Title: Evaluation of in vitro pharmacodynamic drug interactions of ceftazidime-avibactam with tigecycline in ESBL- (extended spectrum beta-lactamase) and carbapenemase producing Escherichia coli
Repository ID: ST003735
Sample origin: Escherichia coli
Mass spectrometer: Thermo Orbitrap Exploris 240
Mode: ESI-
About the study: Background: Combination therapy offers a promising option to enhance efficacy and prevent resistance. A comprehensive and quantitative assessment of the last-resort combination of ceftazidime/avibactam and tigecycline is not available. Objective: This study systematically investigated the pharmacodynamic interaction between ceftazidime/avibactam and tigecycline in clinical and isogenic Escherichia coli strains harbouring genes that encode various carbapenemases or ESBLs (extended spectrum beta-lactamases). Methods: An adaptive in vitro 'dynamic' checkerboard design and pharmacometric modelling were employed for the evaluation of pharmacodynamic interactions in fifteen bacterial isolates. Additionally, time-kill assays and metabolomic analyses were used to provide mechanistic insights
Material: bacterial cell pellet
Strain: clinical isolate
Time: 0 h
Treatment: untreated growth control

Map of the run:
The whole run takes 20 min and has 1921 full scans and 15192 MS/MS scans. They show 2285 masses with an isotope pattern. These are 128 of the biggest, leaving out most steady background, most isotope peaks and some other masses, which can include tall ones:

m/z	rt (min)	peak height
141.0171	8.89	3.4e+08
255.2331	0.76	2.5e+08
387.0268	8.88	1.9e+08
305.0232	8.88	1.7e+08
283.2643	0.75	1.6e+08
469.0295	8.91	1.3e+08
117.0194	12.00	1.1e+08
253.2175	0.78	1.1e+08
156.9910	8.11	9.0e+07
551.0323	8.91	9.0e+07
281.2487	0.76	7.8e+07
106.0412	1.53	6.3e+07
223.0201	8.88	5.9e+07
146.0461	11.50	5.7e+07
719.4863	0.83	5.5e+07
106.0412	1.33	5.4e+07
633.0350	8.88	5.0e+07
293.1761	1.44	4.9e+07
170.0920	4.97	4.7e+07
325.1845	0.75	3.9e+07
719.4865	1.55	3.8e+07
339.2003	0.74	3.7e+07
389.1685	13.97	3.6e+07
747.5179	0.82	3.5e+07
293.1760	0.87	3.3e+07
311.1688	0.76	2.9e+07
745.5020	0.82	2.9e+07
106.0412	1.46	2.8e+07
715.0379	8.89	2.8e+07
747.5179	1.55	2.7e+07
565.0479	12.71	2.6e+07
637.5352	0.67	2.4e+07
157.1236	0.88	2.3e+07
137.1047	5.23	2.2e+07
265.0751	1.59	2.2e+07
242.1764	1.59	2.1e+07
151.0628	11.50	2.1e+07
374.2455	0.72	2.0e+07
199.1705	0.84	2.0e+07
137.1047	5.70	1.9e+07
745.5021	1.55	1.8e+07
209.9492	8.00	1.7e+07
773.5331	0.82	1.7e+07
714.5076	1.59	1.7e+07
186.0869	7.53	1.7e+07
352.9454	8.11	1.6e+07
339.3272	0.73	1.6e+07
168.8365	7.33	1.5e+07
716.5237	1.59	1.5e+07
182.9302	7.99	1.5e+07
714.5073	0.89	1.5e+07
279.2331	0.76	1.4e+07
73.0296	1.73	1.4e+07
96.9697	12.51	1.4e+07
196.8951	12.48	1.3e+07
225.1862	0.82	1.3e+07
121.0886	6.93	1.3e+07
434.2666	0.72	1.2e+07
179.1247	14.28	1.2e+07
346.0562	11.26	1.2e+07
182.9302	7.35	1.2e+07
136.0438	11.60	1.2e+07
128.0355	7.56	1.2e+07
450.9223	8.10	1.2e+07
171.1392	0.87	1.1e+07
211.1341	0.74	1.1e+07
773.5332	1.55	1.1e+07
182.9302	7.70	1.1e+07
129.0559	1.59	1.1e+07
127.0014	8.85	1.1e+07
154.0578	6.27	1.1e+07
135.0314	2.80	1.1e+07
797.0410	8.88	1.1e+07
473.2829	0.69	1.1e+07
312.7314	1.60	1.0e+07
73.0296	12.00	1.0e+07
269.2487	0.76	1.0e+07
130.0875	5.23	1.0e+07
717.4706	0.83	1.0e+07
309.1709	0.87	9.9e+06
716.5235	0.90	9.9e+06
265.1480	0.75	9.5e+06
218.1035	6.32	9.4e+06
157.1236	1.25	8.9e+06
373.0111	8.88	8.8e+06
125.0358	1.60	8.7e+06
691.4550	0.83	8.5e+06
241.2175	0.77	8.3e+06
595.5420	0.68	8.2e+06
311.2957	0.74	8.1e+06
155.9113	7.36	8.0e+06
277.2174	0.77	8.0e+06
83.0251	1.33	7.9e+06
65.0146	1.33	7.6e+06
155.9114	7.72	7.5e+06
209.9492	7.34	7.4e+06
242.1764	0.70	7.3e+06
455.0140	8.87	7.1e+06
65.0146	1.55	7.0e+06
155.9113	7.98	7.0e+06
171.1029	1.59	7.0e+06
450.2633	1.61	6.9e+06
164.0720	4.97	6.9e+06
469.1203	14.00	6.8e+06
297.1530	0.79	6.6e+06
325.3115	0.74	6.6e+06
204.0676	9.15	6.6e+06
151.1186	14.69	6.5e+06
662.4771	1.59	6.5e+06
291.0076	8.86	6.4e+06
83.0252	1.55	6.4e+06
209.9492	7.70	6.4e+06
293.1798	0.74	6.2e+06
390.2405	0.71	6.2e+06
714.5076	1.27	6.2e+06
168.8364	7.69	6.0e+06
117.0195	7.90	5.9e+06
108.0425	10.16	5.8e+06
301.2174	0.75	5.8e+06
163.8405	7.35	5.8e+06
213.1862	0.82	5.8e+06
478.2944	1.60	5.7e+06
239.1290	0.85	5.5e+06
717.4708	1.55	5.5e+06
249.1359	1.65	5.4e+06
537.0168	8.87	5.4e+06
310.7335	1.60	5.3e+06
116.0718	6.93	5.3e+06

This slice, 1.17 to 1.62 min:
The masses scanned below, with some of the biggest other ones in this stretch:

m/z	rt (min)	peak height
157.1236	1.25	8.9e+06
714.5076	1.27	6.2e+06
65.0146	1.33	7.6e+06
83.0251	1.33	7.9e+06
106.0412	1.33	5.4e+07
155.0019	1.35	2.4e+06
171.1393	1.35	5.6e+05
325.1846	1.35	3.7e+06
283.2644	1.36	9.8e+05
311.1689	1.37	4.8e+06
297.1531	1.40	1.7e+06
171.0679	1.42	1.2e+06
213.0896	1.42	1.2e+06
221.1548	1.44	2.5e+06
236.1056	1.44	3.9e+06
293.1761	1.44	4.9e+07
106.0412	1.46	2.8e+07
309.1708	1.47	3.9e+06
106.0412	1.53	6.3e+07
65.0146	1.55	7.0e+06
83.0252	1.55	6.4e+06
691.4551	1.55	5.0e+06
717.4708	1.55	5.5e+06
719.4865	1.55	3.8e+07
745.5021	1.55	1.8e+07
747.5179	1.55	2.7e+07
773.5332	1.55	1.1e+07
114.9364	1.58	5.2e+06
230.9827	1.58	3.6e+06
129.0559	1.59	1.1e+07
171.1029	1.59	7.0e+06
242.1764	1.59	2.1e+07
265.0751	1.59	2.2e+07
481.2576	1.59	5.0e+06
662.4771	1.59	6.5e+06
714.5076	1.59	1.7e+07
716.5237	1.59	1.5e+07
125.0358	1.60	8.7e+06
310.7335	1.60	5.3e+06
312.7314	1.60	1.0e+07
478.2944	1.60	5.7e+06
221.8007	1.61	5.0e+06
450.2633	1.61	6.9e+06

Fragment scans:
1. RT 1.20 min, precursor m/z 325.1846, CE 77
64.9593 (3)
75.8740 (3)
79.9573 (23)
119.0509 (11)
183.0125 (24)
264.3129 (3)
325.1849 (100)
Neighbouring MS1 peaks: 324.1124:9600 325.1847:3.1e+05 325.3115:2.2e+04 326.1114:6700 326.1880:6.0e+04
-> Ion C18H29O3S-, likely [M-H]- of C18H30O3S; structure open. (p = 0.97). Likely class: Benzene and substituted derivatives.
Annotated peaks: 119.0509: C8H7O-; 183.0125: C8H7O3S- (loss of C10H22); 325.1849: C18H29O3S- precursor
Chance of each structure for C18H30O3S [M-H]-: 4-dodecan-3-ylbenzenesulfonic acid, CCCCCCCCCC(CC)c1ccc(S(=O)(=O)O)cc1 0.14; 2-dodecan-3-ylbenzenesulfonic acid, CCCCCCCCCC(CC)c1ccccc1S(=O)(=O)O 0.05; 4-dodecan-2-ylbenzenesulfonic acid, CCCCCCCCCCC(C)c1ccc(S(=O)(=O)O)cc1 0.05; other 0.76

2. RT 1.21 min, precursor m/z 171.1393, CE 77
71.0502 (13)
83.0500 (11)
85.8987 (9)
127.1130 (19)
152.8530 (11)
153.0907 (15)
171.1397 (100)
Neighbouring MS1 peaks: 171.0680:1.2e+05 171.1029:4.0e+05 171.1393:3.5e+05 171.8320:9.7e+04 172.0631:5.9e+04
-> Ion C10H19O2-, likely [M-H]- of C10H20O2; structure open. (p = 0.97).
Annotated peaks: 71.0502: C4H7O- (loss of C6H12O); 83.0500: C5H7O- (loss of C5H12O); 127.1130: C8H15O- (loss of C2H4O); 171.1397: C10H19O2- precursor
Chance of each structure for C10H20O2 [M-H]-: Capric acid, CCCCCCCCCC(=O)O 0.12; other 0.88

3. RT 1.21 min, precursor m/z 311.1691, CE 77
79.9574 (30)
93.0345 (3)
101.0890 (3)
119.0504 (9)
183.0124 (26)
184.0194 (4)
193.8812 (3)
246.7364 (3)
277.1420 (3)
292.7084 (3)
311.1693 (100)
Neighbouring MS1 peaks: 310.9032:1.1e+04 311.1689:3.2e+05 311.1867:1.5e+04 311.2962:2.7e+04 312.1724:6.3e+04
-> Ion C17H27O3S-, likely [M-H]- of C17H28O3S; structure open. (p = 0.97).
Annotated peaks: 93.0345: C6H5O-; 119.0504: C8H7O- (loss of C9H20O2S); 183.0124: C8H7O3S- (loss of C9H20); 184.0194: C8H8O3S-•; 311.1693: C17H27O3S- precursor
Chance of each structure for C17H28O3S [M-H]-: 4-undecan-3-ylbenzenesulfonic acid, CCCCCCCCC(CC)c1ccc(S(=O)(=O)O)cc1 0.14; 4-undecan-2-ylbenzenesulfonic acid, CCCCCCCCCC(C)c1ccc(S(=O)(=O)O)cc1 0.08; other 0.78

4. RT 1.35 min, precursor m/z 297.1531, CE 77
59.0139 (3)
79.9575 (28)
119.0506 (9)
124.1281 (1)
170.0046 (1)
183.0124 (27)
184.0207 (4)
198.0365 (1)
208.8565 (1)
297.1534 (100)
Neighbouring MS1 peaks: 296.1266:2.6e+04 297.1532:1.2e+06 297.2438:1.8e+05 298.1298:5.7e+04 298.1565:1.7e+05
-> Tentatively 4-decan-3-ylbenzenesulfonic acid, CCCCCCCC(CC)c1ccc(S(=O)(=O)O)cc1 or a related isomer (C16H26O3S, [M-H]-). (p = 0.51).
Annotated peaks: 59.0139: C2H3O2-; 119.0506: C8H7O- (loss of C8H18O2S); 183.0124: C8H7O3S- (loss of C8H18); 184.0207: C8H8O3S-•; 297.1534: C16H25O3S- precursor
Chance of each structure for C16H26O3S [M-H]-: 4-decan-3-ylbenzenesulfonic acid, CCCCCCCC(CC)c1ccc(S(=O)(=O)O)cc1 0.26; 4-decan-5-ylbenzenesulfonic acid, CCCCCC(CCCC)c1ccc(S(=O)(=O)O)cc1 0.13; C10-LAS, CCCCCCC(CCC)c1ccc(S(=O)(=O)O)cc1 0.10; 4-decan-2-ylbenzenesulfonic acid, CCCCCCCCC(C)c1ccc(S(=O)(=O)O)cc1 0.09; other 0.42

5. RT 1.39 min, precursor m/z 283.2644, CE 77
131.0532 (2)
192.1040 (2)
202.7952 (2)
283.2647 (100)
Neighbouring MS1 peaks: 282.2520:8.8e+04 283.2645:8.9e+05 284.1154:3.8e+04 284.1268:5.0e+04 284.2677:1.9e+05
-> Tentative composition C18H35O2-.

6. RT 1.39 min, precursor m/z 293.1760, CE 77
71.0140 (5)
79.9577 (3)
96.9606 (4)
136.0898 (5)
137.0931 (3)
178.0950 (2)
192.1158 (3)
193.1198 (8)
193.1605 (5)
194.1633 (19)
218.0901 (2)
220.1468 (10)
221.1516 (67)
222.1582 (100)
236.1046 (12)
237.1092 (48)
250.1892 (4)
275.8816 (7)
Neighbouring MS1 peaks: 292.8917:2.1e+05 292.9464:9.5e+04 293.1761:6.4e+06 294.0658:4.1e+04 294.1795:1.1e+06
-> Tentative composition C17H25O4-. Some main peaks are unassigned, so the spectrum may be mixed.

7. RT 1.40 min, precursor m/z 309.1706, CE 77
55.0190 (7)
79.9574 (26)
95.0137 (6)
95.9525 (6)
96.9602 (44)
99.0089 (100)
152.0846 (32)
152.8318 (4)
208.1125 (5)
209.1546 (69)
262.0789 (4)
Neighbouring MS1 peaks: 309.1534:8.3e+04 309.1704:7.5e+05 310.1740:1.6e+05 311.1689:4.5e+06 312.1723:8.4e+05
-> No confident formula. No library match.

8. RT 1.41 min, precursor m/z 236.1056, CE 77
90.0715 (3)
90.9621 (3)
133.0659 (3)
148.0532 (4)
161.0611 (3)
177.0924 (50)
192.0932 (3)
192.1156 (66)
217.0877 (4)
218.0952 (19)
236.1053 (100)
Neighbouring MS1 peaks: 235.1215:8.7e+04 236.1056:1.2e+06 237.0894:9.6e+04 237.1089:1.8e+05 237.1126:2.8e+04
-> Neutral losses: H2O to 218.0952, CO2 to 192.1156. Candidate ion formulas, none certain: C9H19NO4P-, score 0.17. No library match.

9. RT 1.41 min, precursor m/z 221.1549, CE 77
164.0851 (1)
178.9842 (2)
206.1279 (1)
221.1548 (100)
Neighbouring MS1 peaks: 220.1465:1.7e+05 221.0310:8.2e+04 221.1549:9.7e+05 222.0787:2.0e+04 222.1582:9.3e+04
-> The ion is C14H21O2-. May be an in-source fragment.

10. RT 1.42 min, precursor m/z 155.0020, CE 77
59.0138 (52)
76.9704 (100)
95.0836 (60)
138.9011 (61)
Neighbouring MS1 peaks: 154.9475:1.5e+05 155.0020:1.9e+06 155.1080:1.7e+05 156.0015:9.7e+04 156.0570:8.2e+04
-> Tentative composition C3H7O5S-. (p = 0.90).
Annotated peaks: 59.0138: C2H3O2- (loss of CH4O3S); 76.9704: CHO2S- (loss of C2H6O3)
Chance of each structure for C3H8O5S [M-H]-: methyl 2,2-dihydroxyethanesulfonate, COS(=O)(=O)CC(O)O 0.08; 2-hydroxypropan-2-yl hydrogen sulfate, CC(C)(O)OS(=O)(=O)O 0.04; other 0.88

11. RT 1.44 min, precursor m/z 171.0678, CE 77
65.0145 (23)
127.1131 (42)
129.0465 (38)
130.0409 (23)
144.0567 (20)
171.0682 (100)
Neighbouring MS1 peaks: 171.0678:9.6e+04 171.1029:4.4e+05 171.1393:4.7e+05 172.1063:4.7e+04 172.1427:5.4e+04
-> Ion C9H7N4-, likely [M-H]- of C9H8N4; structure open. (p = 0.87) The spectrum may be mixed.
Annotated peaks: 65.0145: C3HN2- (loss of C6H6N2); 129.0465: C8H5N2- (loss of CH2N2); 130.0409: C7H4N3- (loss of C2H3N); 144.0567: C8H6N3- (loss of HCN); 171.0682: C9H7N4- precursor
Chance of each structure for C9H8N4 [M-H]-: 3-amino-5-methylcyclopent-2-ene-1,1,2-tricarbonitrile, CC1CC(N)=C(C#N)C1(C#N)C#N 0.26; 6-methyl-1,2-dihydroimidazo[4,5-f]indazole, Cc1nc2cc3c[nH][nH]c3cc2n1 0.07; [3-(cyanoamino)-2-methylphenyl]cyanamide, Cc1c(NC#N)cccc1NC#N 0.05; 2,3-dimethyl-5H-pyrrolo[2,3-b]pyrazine-7-carbonitrile, Cc1nc2[nH]cc(C#N)c2nc1C 0.04; other 0.58

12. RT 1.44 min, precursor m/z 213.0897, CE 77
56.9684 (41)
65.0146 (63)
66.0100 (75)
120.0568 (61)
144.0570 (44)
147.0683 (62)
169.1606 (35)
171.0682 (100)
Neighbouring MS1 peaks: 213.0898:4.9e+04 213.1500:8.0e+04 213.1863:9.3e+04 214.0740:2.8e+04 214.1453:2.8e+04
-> Ion C10H9N6-, likely [M-H]- of C10H10N6; structure open. (p = 0.89) The spectrum may be mixed.
Annotated peaks: 65.0146: C3HN2- (loss of C7H8N4); 120.0568: C6H6N3- (loss of C4H3N3); 144.0570: C8H6N3- (loss of C2H3N3); 147.0683: C7H7N4- (loss of C3H2N2); 171.0682: C9H7N4- (loss of CH2N2)

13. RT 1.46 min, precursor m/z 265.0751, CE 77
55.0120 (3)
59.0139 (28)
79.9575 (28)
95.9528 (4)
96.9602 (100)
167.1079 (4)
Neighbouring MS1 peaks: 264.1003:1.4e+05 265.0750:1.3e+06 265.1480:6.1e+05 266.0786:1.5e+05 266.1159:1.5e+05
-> Tentative composition C10H17O6S-. (p = 0.72).
Annotated peaks: 59.0139: C2H3O2-; 96.9602: HO4S- (loss of C10H16O2)

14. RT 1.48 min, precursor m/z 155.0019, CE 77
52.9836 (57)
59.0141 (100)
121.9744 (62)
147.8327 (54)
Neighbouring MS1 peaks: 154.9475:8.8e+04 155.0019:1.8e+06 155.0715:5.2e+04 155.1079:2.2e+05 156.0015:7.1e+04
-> Tentative composition C3H7O5S-. This scan alone may not settle the call.

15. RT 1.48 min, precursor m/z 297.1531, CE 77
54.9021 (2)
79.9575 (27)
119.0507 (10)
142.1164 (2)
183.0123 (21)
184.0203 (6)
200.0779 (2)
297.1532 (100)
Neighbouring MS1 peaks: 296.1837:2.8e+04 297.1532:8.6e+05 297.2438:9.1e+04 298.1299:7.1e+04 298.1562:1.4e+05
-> Tentatively 4-decan-3-ylbenzenesulfonic acid, CCCCCCCC(CC)c1ccc(S(=O)(=O)O)cc1 or a related isomer (C16H26O3S, [M-H]-). (p = 0.51).
Annotated peaks: 119.0507: C8H7O- (loss of C8H18O2S); 183.0123: C8H7O3S- (loss of C8H18); 184.0203: C8H8O3S-•; 297.1532: C16H25O3S- precursor
Chance of each structure for C16H26O3S [M-H]-: 4-decan-3-ylbenzenesulfonic acid, CCCCCCCC(CC)c1ccc(S(=O)(=O)O)cc1 0.26; 4-decan-5-ylbenzenesulfonic acid, CCCCCC(CCCC)c1ccc(S(=O)(=O)O)cc1 0.13; C10-LAS, CCCCCCC(CCC)c1ccc(S(=O)(=O)O)cc1 0.10; 4-decan-2-ylbenzenesulfonic acid, CCCCCCCCC(C)c1ccc(S(=O)(=O)O)cc1 0.09; other 0.42

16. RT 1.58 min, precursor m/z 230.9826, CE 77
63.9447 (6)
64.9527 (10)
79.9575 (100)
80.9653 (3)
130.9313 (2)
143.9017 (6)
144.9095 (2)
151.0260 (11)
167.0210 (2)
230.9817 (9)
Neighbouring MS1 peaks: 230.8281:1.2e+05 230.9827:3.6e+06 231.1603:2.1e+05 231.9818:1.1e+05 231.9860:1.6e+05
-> Ion C5H11O4S3-, likely [M-H]- of C5H12O4S3; structure open. (p = 1.00). Likely class: Sulfenyl compounds.
Annotated peaks: 64.9527: HS2- (loss of C5H10O4S); 151.0260: C5H11OS2- (loss of SO3); 230.9817: C5H11O4S3- precursor

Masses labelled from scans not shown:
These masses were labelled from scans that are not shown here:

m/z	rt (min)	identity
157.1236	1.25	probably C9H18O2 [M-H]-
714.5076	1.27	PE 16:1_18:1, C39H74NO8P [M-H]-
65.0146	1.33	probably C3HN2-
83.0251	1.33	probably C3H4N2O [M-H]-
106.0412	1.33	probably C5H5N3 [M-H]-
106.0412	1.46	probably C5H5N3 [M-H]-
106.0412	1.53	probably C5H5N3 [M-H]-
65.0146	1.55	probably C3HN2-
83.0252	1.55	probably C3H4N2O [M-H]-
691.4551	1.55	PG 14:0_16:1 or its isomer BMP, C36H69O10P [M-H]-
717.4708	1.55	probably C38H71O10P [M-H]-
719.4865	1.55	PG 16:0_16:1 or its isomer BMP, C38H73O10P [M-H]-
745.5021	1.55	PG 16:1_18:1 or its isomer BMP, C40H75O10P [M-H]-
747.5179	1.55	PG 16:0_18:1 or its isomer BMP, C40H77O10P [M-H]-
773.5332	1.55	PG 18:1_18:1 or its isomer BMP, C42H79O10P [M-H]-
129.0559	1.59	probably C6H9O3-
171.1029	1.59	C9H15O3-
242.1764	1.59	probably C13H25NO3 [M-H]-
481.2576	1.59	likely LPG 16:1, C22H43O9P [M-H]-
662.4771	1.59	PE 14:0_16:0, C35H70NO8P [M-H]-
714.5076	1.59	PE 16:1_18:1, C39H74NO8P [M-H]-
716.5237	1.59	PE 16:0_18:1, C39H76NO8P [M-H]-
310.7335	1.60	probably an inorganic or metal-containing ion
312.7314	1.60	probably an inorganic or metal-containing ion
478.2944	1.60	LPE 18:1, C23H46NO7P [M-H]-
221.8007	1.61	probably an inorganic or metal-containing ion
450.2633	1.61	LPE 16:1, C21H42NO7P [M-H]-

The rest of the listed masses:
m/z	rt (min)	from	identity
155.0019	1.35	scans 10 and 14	tentatively C3H7O5S-
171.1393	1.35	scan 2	probably C10H20O2 [M-H]-
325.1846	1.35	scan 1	probably C18H30O3S [M-H]-
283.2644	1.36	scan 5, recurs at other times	tentatively C18H35O2- (perhaps background, or a peak's tail)
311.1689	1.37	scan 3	probably C17H28O3S [M-H]-
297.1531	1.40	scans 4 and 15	tentatively 4-decan-3-ylbenzenesulfonic acid or an isomer, C16H26O3S [M-H]-, usually a lab contaminant
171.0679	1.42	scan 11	probably C9H8N4 [M-H]- (the spectrum may be mixed)
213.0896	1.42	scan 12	probably C10H10N6 [M-H]- (the spectrum may be mixed)
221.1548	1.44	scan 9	probably C14H21O2-
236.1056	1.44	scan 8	unknown
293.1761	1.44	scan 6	tentatively C17H25O4- (the spectrum may be mixed)
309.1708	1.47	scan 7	unknown
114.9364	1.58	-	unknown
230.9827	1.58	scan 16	probably C5H12O4S3 [M-H]-
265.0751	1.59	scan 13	tentatively C10H17O6S-
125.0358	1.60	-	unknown